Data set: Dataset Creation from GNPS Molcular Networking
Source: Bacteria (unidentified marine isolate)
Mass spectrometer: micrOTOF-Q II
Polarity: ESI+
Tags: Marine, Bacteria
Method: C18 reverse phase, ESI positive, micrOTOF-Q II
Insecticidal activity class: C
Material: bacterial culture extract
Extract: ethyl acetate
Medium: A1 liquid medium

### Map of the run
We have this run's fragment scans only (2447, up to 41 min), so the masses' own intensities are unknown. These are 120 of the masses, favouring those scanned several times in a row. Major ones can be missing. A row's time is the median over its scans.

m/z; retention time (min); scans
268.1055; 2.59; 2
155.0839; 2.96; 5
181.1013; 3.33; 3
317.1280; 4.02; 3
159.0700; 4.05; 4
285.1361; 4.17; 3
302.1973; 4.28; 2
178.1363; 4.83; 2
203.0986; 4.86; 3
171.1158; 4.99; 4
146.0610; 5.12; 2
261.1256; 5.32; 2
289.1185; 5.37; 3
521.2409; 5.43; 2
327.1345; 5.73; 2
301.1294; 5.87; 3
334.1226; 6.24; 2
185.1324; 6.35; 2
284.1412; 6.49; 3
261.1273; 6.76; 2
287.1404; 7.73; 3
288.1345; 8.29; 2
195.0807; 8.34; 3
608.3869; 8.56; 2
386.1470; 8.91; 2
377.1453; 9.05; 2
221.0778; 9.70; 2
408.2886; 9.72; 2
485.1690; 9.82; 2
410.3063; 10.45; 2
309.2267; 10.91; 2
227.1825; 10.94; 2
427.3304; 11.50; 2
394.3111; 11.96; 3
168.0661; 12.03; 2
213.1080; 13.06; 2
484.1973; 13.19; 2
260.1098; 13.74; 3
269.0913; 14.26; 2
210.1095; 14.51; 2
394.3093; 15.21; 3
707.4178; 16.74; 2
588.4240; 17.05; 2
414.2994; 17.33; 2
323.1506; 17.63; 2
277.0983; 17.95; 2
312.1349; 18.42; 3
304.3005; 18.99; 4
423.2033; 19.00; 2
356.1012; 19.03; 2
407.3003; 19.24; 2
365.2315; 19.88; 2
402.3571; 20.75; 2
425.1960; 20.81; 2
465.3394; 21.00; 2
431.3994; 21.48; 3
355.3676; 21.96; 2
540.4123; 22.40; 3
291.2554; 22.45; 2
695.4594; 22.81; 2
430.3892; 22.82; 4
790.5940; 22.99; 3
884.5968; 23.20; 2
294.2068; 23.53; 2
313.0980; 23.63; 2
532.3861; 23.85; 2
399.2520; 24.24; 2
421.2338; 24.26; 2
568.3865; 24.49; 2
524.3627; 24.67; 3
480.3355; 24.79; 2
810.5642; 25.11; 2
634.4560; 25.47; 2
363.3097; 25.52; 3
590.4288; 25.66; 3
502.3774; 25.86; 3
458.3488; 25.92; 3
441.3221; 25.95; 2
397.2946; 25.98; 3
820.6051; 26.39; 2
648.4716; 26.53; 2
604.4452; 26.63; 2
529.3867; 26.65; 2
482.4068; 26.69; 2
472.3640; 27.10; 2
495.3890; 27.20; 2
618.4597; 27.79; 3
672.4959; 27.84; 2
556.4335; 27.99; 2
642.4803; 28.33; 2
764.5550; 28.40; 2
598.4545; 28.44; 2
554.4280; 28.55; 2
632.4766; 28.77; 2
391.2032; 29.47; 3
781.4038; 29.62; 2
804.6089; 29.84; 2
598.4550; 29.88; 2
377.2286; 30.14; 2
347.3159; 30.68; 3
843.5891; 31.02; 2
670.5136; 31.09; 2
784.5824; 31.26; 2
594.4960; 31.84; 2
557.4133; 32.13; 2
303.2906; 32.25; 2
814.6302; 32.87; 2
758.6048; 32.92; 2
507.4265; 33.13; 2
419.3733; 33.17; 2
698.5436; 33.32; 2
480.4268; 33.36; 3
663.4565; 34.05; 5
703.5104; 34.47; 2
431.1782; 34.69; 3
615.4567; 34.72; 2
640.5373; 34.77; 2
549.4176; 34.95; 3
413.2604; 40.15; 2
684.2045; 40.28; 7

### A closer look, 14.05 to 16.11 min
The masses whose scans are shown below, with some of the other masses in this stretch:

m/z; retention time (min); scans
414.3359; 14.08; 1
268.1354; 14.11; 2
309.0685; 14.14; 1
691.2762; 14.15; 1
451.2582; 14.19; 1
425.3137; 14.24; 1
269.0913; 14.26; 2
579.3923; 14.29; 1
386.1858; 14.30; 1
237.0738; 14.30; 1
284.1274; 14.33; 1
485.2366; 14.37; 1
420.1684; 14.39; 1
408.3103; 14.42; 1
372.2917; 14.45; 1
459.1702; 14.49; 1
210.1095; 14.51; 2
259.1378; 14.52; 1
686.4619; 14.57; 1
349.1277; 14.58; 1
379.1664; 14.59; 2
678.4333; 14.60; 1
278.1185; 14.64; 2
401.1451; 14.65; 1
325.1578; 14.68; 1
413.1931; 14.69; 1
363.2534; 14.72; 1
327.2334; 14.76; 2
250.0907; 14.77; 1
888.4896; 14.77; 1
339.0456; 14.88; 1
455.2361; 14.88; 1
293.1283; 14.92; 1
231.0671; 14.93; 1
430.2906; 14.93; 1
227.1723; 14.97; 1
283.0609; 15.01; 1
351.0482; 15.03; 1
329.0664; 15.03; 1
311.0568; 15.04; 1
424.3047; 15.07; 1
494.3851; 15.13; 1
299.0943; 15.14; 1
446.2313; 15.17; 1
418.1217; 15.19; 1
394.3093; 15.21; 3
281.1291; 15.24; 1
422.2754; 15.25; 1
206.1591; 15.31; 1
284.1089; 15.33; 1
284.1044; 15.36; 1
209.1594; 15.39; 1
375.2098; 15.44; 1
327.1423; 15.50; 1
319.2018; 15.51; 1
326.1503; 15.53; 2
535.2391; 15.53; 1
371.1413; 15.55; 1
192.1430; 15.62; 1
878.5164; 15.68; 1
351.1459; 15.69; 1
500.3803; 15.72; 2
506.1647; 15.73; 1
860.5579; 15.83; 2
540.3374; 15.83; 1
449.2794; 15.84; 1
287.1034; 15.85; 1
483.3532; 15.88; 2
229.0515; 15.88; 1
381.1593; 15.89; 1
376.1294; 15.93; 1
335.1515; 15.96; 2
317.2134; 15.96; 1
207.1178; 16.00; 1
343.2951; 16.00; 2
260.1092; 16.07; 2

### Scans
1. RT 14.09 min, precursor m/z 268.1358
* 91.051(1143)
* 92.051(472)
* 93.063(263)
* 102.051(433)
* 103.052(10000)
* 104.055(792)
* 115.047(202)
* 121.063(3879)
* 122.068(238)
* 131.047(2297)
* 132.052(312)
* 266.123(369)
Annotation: Tentative formulas, best first: C14H22NO2S+ 0.37. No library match.

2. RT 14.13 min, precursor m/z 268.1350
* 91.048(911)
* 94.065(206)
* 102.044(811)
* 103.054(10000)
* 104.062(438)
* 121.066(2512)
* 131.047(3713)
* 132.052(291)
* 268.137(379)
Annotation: Tentative formulas, best first: C14H22NO2S+ 0.22. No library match.

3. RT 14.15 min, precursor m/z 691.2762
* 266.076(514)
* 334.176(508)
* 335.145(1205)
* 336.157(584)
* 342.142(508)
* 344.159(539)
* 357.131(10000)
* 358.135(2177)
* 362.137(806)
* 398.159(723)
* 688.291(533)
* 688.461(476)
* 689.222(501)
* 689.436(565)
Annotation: Tentative formulas, best first: C38H43O12+ 0.08. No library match.

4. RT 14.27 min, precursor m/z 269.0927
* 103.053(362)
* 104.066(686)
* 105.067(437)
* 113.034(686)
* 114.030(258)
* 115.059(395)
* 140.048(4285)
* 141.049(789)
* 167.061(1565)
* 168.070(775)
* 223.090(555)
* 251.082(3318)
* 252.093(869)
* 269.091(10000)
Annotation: C15H13N2O3+; most likely C15H12N2O3 as [M+H]+. No structure assigned. (p = 0.87).
Assigned peaks:
103.053 = C8H7+
113.034 = C4H5N2O2+
140.048 = C10H6N+
167.061 = C11H7N2+
251.082 = C15H11N2O2+ (H2O lost)
269.091 = C15H13N2O3+ (precursor)

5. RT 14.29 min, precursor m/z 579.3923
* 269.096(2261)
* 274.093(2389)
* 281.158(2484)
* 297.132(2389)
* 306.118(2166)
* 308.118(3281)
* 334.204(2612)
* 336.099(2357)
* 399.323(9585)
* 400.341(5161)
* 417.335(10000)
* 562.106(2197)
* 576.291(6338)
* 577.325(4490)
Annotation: Losses from the precursor: C6H10O5 to 417.335, C6H12O6 to 399.323. Formula: undetermined. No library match.

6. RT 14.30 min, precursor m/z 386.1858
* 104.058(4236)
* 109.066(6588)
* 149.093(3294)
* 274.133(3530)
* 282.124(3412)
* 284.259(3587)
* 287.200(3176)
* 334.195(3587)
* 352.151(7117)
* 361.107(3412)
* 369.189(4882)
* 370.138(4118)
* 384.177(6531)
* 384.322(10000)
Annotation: Small ions: 109.066 C7H9O+. Formula: undetermined. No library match.

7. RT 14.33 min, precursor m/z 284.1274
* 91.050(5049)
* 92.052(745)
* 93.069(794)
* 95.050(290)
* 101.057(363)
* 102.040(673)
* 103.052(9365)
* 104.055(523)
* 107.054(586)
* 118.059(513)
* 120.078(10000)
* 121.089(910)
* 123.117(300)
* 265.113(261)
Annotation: Ion formula C17H18NO3+; adduct and structure open. (p = 0.94).
Assigned peaks:
93.069 = C7H9+
103.052 = C8H7+

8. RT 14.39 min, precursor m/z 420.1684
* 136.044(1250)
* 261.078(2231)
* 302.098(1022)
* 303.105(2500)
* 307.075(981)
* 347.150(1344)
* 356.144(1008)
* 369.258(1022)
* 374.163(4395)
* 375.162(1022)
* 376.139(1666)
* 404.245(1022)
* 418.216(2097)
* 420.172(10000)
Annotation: Losses from the precursor: CH2O2 to 374.163. Formula: undetermined. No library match.

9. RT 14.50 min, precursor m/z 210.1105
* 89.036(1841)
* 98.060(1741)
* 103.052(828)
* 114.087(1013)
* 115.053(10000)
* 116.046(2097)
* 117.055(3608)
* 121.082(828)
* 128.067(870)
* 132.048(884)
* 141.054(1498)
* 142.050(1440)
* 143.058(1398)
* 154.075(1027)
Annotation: Tentative formulas, best first: C11H16NO3+ 0.22. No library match.

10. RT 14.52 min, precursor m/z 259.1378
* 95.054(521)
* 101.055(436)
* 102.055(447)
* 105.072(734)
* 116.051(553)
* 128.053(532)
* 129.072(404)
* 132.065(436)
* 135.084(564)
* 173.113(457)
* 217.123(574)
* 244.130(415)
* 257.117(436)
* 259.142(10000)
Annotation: Small ions: 132.065 C5H10NO3+, 102.055 C4H8NO2+. Formula: undetermined. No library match.

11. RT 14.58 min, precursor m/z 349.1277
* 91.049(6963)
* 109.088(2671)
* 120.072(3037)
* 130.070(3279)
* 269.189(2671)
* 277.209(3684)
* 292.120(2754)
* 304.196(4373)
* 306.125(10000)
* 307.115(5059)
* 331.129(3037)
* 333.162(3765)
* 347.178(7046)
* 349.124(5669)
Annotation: Losses from the precursor: C2H2O to 307.115. Formula: undetermined. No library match.

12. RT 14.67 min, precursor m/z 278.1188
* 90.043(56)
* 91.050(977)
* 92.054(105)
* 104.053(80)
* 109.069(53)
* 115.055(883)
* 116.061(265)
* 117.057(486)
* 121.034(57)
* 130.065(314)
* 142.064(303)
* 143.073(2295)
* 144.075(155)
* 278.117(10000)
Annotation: Ion formula probably C18H16NO2+. (p = 0.80).
Assigned peaks:
115.055 = C9H7+
130.065 = C9H8N+
142.064 = C10H8N+
278.117 = C18H16NO2+ (precursor)

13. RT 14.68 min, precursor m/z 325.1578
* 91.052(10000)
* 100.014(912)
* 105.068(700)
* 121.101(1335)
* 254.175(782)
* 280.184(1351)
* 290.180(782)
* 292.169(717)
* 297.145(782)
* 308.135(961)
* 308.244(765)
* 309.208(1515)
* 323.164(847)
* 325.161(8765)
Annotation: Tentative formulas, best first: C16H25N2O3S+ 0.37; C12H25N2O8+ 0.22; C19H21N2O3+ 0.19. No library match.

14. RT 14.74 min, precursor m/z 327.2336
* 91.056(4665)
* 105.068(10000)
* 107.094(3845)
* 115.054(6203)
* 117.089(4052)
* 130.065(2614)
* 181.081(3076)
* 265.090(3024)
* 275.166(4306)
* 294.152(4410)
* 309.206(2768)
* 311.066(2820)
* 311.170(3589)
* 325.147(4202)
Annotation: Ion formula probably C22H31O2+. Some main peaks are unassigned, so the spectrum may be mixed.

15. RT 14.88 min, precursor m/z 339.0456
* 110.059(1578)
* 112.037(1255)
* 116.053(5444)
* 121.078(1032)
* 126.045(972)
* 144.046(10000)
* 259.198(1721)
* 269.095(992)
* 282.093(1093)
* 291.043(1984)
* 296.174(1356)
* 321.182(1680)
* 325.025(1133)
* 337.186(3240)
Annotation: Losses from the precursor: CH4S to 291.043. Formula: undetermined. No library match.

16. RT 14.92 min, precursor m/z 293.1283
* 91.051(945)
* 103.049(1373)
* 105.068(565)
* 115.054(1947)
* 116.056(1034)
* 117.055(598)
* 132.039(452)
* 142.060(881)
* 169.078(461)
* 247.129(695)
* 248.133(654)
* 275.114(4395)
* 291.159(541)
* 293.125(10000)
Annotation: C18H17N2O2+; most likely C18H16N2O2 as [M+H]+. No structure assigned. (p = 0.83).
Assigned peaks:
91.051 = C2H7N2O2+
103.049 = C3H7N2O2+
105.068 = C8H9+
115.054 = C9H7+
275.114 = C18H15N2O+ (H2O lost)
293.125 = C18H17N2O2+ (precursor)

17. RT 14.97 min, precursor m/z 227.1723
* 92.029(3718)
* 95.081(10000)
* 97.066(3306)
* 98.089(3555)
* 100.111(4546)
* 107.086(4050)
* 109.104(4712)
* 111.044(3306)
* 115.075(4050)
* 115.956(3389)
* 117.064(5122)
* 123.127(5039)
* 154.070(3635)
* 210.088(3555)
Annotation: Small ions: 100.111 C6H14N+. Formula: undetermined. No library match.

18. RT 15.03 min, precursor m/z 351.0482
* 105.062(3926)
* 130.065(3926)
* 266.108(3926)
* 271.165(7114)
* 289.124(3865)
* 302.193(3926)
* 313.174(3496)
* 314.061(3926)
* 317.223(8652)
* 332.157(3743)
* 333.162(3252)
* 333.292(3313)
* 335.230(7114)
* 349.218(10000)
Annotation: Ion formula C17H12NaO7+; adduct and structure open. Another ion of the same compound would help confirm this. Some main peaks are unassigned, so the spectrum may be mixed.

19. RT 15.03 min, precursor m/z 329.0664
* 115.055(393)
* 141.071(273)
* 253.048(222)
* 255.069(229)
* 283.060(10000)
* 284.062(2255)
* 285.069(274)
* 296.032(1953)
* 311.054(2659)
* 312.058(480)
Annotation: C17H13O7+; most likely C17H12O7 as [M+H]+. No structure assigned. (p = 0.95).
Assigned peaks:
283.060 = C16H11O5+ (CH2O2 lost)
311.054 = C17H11O6+ (H2O lost)

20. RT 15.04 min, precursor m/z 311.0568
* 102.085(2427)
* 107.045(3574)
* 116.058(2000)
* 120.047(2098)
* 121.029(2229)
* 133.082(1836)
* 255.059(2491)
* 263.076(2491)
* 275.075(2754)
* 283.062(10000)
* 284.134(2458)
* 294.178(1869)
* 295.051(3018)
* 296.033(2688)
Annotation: Ion formula probably C17H11O6+. Another ion of the same compound would help confirm this. Some main peaks are unassigned, so the spectrum may be mixed.

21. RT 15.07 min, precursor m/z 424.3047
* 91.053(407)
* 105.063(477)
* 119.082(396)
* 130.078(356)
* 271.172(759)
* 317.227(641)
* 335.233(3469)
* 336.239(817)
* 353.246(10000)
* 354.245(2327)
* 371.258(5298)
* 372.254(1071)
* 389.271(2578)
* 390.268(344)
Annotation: Ion formula C24H42NO5+; adduct and structure open. (p = 1.00). Likely class: Steroids and steroid derivatives.
Assigned peaks:
91.053 = C7H7+
335.233 = C24H31O+
353.246 = C24H33O2+
354.245 = C23H32NO2+
371.258 = C24H35O3+ (2 H2O + NH3 lost)
372.254 = C23H34NO3+
389.271 = C24H37O4+ (H2O + NH3 lost)

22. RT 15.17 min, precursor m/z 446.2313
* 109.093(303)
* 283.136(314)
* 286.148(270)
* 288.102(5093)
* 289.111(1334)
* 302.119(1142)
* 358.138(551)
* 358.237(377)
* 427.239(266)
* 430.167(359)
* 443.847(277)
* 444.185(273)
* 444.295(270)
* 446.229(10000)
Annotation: Tentative formulas, best first: C28H32NO4+ 0.32; C21H37NO7P+ 0.27. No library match.

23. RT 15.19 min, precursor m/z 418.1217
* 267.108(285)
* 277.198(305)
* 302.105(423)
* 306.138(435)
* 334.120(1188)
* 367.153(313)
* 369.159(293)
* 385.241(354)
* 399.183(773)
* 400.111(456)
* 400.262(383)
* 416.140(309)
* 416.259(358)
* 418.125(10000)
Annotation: Losses from the precursor: H2O to 400.111. Formula: undetermined. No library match.

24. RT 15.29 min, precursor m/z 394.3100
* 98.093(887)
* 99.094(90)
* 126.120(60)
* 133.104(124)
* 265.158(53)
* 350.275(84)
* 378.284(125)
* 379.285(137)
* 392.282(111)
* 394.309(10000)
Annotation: C27H40NO+; most likely C27H39NO as [M+H]+. No structure assigned.

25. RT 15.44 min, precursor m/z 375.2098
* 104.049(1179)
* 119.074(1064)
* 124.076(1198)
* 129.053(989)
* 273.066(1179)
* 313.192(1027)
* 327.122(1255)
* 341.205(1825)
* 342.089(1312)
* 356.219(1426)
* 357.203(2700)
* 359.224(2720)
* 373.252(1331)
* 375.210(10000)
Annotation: Ion formula probably C20H32NaO5+. Another ion of the same compound would help confirm this. Some main peaks are unassigned, so the spectrum may be mixed.

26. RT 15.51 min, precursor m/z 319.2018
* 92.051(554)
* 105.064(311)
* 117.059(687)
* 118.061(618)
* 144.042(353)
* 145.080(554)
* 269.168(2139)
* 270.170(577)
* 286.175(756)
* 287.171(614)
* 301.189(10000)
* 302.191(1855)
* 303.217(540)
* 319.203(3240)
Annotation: Losses from the precursor: H2O to 301.189. Tentative formulas, best first: C18H27N2O3+ 0.68. Top candidate: [M+H]+ of C18H26N2O3. Assuming C18H27N2O3+: peaks explained: 301.189 C18H25N2O2+, 287.171 C17H23N2O2+. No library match.

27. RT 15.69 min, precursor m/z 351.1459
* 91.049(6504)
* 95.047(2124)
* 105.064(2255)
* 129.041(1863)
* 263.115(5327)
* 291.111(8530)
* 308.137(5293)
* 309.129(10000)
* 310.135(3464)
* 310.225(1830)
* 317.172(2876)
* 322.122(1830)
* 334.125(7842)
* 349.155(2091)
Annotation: Losses from the precursor: HNCO to 308.137. Formula: undetermined. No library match.

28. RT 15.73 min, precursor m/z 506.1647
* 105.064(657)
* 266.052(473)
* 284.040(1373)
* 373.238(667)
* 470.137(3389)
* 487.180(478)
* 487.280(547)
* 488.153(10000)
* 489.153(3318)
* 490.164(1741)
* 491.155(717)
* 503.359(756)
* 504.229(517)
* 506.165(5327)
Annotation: Losses from the precursor: H2O to 488.153, 2 H2O to 470.137. Tentative formulas, best first: C22H29NNaO11+ 0.70. Top candidate: [M+Na]+ of C22H29NO11. Assuming C22H29NNaO11+: assigned product ions: 488.153 C22H27NNaO10+, 284.040 C11H10NO8+, 266.052 C8H12NO9+. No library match.

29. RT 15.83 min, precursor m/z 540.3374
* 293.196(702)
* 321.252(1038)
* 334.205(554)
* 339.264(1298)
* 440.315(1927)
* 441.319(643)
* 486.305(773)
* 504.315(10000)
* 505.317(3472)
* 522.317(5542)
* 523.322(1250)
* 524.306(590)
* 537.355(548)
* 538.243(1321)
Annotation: Ion formula probably C29H50NO6S+. (p = 0.58).
Assigned peaks:
293.196 = C14H29O6+
334.205 = C16H32NO4S+
339.264 = C24H35O+
486.305 = C29H44NO3S+ (3 H2O lost)
504.315 = C29H46NO4S+ (2 H2O lost)
522.317 = C29H48NO5S+ (H2O lost)
524.306 = C28H46NO6S+ (CH4 lost)

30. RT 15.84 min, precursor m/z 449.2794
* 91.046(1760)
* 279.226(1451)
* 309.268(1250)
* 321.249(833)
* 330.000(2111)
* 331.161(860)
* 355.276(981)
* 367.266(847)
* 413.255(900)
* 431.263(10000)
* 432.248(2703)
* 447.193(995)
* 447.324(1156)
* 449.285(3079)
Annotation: Losses from the precursor: NH3 to 432.248, H2O to 431.263. Formula: undetermined. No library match.

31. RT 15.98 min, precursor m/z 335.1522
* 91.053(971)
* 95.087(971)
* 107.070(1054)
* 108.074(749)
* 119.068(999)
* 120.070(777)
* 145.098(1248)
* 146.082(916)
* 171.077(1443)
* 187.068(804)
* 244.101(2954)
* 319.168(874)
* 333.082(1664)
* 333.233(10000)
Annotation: Small ions: 119.068 C5H11O3+, 107.070 C4H11O3+, 95.087 C7H11+. Formula: undetermined. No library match.

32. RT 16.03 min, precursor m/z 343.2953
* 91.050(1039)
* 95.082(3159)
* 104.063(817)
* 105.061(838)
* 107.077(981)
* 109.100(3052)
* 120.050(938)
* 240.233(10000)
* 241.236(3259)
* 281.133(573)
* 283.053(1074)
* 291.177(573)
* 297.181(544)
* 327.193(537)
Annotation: Ion formula C19H39N2O3+; adduct and structure open. (p = 0.98).
Assigned peaks:
91.050 = C2H7N2O2+
109.100 = C8H13+
240.233 = C15H30NO+

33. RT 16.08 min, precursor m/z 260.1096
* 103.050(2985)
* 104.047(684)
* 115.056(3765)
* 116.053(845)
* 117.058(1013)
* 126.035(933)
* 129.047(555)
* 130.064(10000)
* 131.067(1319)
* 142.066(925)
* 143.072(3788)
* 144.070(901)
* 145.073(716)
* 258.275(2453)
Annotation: Tentative formulas, best first: C15H18NOS+ 0.41. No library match.

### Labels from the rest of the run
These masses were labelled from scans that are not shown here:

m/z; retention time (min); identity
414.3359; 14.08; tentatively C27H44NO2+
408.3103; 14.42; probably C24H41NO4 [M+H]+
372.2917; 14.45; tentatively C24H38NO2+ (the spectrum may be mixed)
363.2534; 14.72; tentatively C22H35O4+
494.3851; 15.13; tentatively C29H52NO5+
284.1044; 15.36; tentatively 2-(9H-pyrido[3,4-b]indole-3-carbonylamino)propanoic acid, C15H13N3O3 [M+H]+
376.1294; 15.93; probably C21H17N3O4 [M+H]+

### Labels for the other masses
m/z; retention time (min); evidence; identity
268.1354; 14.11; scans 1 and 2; unknown
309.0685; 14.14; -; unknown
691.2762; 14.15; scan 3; unknown
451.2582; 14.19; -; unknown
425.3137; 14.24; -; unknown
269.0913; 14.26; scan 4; probably C15H12N2O3 [M+H]+
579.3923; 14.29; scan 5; unknown
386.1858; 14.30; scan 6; unknown
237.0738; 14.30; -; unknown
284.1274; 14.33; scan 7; C17H18NO3+
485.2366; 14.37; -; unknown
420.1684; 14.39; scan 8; unknown
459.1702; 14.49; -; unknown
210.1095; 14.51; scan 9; unknown
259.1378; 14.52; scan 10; unknown
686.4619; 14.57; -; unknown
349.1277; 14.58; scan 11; unknown
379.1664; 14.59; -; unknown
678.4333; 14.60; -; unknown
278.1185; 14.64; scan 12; tentatively C18H16NO2+
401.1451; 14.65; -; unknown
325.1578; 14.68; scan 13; unknown
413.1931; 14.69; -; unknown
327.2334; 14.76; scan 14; tentatively C22H31O2+ (the spectrum may be mixed)
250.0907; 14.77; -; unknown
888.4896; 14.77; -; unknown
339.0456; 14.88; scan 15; unknown
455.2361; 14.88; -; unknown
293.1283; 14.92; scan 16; probably C18H16N2O2 [M+H]+
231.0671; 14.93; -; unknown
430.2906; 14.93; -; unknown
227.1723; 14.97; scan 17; unknown
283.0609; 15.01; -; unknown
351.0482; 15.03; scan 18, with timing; probably [M+Na]+ of the molecule that gives 329.0664 (C17H12O7)
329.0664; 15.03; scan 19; probably C17H12O7 [M+H]+
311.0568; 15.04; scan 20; tentatively C17H11O6+ (the spectrum may be mixed)
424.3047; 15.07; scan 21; C24H42NO5+
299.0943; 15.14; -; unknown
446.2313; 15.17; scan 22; unknown
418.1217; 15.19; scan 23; unknown
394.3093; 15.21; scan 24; probably C27H39NO [M+H]+
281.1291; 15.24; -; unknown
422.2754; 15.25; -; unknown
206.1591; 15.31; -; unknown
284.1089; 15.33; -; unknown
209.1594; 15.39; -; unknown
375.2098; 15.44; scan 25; tentatively C20H32NaO5+ (the spectrum may be mixed)
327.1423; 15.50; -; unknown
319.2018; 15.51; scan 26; unknown
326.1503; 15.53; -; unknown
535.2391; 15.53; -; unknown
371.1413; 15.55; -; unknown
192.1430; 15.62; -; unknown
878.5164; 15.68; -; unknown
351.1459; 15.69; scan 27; unknown
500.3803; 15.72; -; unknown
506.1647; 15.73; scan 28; unknown
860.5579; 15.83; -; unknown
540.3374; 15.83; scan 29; tentatively C29H50NO6S+
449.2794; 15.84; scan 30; unknown
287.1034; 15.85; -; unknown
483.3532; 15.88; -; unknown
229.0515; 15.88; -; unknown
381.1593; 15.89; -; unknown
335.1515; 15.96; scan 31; unknown
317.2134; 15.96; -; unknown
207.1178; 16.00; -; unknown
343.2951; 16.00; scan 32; C19H39N2O3+
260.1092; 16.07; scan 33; unknown

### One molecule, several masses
- At 15.03 min, 2 masses probably come from one molecule, C17H12O7: 329.0664 [M+H]+ and 351.0482 [M+Na]+.